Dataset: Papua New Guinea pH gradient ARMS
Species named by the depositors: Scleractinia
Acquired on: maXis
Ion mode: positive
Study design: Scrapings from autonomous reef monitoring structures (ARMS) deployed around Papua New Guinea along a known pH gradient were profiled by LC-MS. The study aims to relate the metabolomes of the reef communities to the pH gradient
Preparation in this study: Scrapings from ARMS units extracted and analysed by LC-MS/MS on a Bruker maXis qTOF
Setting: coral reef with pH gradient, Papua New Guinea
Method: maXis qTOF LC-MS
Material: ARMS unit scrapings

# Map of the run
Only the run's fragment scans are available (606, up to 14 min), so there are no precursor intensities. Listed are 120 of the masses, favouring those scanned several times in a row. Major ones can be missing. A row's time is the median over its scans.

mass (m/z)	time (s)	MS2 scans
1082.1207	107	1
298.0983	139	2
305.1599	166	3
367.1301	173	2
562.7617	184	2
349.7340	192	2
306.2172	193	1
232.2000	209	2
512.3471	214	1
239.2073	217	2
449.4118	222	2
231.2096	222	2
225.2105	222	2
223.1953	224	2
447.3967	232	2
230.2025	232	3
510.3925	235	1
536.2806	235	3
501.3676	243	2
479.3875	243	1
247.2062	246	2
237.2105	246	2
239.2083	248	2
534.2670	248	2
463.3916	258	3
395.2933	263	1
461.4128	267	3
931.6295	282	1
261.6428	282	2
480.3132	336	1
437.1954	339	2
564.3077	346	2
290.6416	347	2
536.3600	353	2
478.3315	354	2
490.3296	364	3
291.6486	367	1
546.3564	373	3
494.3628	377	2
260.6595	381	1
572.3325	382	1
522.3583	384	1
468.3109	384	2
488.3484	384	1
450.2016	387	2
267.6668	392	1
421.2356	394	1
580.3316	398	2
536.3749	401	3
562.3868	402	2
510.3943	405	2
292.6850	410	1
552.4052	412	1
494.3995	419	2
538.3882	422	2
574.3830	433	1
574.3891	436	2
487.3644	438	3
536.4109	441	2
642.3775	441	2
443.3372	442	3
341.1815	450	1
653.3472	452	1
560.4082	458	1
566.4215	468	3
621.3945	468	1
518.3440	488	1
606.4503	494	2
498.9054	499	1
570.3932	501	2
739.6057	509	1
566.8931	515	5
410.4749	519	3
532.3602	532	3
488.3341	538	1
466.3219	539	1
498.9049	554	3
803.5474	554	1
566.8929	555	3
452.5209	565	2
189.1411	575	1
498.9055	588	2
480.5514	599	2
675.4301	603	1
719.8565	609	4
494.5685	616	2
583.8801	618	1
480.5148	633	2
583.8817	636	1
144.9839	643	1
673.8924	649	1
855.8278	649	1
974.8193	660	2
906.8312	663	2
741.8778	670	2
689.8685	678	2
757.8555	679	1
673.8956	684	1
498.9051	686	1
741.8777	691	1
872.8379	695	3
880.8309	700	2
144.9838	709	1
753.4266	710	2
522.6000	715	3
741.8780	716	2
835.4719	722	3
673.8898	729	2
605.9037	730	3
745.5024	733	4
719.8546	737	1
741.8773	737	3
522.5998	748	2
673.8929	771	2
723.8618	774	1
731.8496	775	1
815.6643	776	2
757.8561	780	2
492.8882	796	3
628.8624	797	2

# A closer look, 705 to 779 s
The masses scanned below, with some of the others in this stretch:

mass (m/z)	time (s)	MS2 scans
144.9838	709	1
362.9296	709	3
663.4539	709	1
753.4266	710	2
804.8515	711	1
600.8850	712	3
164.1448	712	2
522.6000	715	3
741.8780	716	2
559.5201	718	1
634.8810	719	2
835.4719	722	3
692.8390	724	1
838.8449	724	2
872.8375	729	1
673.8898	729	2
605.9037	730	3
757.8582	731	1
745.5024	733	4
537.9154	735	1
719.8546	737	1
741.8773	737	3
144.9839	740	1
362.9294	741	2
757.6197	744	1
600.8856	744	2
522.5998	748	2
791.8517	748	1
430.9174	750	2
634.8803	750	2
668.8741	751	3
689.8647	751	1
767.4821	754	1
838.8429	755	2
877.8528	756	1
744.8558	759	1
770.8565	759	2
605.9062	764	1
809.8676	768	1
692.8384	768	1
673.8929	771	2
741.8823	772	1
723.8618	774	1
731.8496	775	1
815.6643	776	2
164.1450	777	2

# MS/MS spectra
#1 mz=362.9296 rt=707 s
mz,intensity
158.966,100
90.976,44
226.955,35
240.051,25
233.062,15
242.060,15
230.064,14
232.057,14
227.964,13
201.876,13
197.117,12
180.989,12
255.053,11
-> Reads as salt cluster ion. A better scan would help confirm this. Estimated probability 0.69.

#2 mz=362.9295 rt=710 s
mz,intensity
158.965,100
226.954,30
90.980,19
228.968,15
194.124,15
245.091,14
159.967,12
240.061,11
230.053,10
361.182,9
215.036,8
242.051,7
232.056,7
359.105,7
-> Reads as salt cluster ion. Estimated probability 0.80.

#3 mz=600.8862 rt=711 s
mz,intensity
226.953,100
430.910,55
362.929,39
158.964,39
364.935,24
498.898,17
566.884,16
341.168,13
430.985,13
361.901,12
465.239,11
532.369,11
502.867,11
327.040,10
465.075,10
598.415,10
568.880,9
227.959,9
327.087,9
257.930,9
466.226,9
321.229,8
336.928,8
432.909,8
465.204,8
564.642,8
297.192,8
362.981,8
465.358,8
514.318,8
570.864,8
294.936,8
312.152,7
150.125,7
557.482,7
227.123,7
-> Reads as inorganic or metal-containing ion. A better scan would help confirm this. Estimated probability 0.76.

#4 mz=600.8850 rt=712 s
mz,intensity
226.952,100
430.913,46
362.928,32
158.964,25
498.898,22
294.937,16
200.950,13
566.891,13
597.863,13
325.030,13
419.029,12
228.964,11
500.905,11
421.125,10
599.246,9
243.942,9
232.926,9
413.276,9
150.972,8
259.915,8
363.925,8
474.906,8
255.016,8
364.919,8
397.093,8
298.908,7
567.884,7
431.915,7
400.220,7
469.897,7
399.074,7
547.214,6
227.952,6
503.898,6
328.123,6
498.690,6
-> Reads as inorganic or metal-containing ion. A better scan would help confirm this. Estimated probability 0.74.

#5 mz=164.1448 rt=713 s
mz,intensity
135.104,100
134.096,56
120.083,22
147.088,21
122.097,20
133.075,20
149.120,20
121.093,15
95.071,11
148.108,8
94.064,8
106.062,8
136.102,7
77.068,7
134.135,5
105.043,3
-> Best ion formula, uncertain: C11H18N+. Estimated probability 0.68.

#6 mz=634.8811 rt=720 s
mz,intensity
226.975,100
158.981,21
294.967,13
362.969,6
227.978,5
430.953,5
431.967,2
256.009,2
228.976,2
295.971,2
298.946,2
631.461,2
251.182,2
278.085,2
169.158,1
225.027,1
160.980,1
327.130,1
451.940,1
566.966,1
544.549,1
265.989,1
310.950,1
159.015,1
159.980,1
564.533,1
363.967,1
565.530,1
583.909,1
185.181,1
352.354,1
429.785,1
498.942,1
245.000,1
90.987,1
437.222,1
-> Reads as salt cluster ion. A better scan would help confirm this. Estimated probability 0.76.

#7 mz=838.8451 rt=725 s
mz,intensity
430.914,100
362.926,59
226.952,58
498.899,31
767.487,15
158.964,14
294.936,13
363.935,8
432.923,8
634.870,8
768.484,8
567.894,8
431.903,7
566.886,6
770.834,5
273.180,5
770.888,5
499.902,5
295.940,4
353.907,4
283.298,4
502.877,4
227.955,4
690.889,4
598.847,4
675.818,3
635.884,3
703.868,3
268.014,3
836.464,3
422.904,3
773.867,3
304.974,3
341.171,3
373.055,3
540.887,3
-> Probably not a sample metabolite as such: salt cluster ion, C12H8O20F6Na11+. Estimated probability 0.89.

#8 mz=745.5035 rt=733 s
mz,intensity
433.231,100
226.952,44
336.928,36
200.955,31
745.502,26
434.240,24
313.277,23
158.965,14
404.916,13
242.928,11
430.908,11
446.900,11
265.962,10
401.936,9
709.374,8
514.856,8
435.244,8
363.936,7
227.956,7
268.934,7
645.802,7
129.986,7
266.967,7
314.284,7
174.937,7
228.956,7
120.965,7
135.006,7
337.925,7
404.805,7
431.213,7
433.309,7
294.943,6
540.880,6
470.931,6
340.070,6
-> Best ion formula, uncertain: C38H75NaO10P+. A better scan would help confirm this.

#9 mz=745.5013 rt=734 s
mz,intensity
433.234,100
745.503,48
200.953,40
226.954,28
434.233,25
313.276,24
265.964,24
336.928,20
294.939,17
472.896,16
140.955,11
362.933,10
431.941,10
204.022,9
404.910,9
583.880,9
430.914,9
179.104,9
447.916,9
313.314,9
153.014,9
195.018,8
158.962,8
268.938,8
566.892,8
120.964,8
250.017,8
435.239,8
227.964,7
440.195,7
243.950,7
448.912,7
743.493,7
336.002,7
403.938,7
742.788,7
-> Best ion formula, uncertain: C38H75NaO10P+. A better scan would help confirm this. Some main peaks are unassigned, so the spectrum may be mixed.

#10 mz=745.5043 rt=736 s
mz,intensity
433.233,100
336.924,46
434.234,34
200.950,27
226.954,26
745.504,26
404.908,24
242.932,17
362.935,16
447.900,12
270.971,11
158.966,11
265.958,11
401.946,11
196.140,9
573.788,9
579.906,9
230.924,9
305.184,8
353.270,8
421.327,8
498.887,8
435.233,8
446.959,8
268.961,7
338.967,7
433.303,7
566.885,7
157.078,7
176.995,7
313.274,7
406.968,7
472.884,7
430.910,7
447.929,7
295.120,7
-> Best ion formula, uncertain: C38H75NaO10P+. A better scan would help confirm this.

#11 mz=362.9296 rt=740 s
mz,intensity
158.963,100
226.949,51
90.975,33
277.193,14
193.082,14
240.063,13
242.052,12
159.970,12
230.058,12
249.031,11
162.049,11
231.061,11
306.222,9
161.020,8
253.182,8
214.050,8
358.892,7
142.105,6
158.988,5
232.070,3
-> Reads as salt cluster ion. A better scan would help confirm this. Estimated probability 0.52.

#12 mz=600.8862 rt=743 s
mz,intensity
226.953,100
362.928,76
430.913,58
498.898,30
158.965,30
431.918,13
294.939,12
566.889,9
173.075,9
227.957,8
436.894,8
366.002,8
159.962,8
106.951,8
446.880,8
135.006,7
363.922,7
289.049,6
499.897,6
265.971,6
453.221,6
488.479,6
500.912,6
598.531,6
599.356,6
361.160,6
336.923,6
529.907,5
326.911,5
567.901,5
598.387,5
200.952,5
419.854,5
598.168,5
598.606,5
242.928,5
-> Reads as inorganic or metal-containing ion. Estimated probability 0.80.

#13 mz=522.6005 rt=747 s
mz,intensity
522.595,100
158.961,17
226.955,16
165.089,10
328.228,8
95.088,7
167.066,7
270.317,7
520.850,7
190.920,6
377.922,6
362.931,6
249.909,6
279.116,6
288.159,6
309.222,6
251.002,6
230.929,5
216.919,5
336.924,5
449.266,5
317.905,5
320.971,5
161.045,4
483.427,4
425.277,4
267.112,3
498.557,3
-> Best ion formula, uncertain: C36H76N+. A better scan would help confirm this.

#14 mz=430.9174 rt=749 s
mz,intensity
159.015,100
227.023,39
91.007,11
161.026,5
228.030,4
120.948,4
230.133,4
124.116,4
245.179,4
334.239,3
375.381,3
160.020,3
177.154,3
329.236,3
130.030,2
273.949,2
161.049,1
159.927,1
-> Reads as salt cluster ion. A better scan would help confirm this. Estimated probability 0.55.

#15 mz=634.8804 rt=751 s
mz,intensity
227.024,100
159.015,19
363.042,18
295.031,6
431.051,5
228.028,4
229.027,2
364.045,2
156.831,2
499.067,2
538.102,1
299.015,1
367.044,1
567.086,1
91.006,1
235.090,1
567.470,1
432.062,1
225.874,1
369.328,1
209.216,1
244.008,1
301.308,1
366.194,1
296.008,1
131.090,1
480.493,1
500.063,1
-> Reads as salt cluster ion. A better scan would help confirm this. Estimated probability 0.70.

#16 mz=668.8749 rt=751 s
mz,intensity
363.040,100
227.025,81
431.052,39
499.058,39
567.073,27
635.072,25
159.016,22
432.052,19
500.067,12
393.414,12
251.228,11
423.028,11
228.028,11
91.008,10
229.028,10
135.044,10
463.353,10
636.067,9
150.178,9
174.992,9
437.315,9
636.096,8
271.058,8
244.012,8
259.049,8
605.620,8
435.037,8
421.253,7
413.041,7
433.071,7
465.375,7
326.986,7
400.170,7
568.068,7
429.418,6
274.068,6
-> Reads as inorganic or metal-containing ion. A better scan would help confirm this. Estimated probability 0.55.

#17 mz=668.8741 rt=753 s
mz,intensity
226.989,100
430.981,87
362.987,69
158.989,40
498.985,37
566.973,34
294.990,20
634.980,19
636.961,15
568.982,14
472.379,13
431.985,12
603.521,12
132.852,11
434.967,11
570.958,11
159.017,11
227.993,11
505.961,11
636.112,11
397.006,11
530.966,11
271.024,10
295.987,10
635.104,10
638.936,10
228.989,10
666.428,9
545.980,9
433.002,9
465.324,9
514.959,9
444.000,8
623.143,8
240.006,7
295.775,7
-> Reads as inorganic or metal-containing ion. A better scan would help confirm this. Estimated probability 0.51.

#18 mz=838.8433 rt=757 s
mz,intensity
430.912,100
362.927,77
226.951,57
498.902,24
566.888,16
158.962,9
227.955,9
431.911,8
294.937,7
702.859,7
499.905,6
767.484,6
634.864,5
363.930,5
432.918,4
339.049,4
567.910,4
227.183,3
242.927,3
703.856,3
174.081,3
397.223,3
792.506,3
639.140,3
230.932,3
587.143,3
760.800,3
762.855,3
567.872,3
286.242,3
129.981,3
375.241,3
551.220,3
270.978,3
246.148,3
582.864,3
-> Reads as salt cluster ion. Estimated probability 0.71.

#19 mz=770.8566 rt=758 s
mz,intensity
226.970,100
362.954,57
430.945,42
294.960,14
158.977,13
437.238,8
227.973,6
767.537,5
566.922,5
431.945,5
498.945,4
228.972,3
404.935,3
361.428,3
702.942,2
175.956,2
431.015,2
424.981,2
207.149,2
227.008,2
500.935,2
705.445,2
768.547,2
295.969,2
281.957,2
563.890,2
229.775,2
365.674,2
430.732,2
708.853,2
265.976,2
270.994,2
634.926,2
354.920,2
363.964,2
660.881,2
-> Reads as salt cluster ion. A better scan would help confirm this. Estimated probability 0.87.

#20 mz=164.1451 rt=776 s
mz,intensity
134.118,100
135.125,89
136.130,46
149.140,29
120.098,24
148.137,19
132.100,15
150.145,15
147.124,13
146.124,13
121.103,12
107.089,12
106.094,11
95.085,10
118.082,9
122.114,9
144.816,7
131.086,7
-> Best ion formula, uncertain: C11H18N+. A better scan would help confirm this. Some main peaks are unassigned, so the spectrum may be mixed.

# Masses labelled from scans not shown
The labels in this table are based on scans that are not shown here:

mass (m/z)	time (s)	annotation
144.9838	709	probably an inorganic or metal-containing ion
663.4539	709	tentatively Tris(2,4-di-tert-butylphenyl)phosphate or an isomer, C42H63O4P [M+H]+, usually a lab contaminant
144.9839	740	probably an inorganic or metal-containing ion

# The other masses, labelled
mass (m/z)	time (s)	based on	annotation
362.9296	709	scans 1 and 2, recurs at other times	probably a salt cluster ion (perhaps background, or a peak's tail)
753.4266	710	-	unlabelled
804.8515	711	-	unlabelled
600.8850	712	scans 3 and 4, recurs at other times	probably an inorganic or metal-containing ion (perhaps background, or a peak's tail)
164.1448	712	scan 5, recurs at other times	tentatively C11H18N+ (perhaps background, or a peak's tail)
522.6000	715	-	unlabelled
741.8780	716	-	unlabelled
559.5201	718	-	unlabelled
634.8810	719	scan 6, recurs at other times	probably a salt cluster ion (perhaps background, or a peak's tail)
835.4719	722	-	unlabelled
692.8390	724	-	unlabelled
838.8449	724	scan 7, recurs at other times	probably a salt cluster ion (perhaps background, or a peak's tail)
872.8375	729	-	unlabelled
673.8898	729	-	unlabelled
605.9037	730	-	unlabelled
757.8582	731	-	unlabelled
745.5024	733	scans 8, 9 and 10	tentatively C38H75NaO10P+
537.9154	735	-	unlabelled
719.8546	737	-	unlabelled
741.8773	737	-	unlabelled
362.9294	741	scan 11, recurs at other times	probably a salt cluster ion (perhaps background, or a peak's tail)
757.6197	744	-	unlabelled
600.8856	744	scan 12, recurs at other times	probably an inorganic or metal-containing ion (perhaps background, or a peak's tail)
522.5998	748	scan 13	tentatively C36H76N+
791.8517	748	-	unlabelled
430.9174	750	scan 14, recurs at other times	probably a salt cluster ion (perhaps background, or a peak's tail)
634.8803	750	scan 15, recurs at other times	probably a salt cluster ion (perhaps background, or a peak's tail)
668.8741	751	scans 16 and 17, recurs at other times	probably an inorganic or metal-containing ion (perhaps background, or a peak's tail)
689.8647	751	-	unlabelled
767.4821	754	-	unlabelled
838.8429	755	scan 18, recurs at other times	probably a salt cluster ion (perhaps background, or a peak's tail)
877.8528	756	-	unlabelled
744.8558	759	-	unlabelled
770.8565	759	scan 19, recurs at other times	probably a salt cluster ion (perhaps background, or a peak's tail)
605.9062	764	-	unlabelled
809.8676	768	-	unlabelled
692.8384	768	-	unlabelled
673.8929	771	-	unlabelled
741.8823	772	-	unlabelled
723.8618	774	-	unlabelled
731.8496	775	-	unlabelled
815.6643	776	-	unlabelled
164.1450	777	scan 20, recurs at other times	tentatively C11H18N+ (the spectrum may be mixed) (perhaps background, or a peak's tail)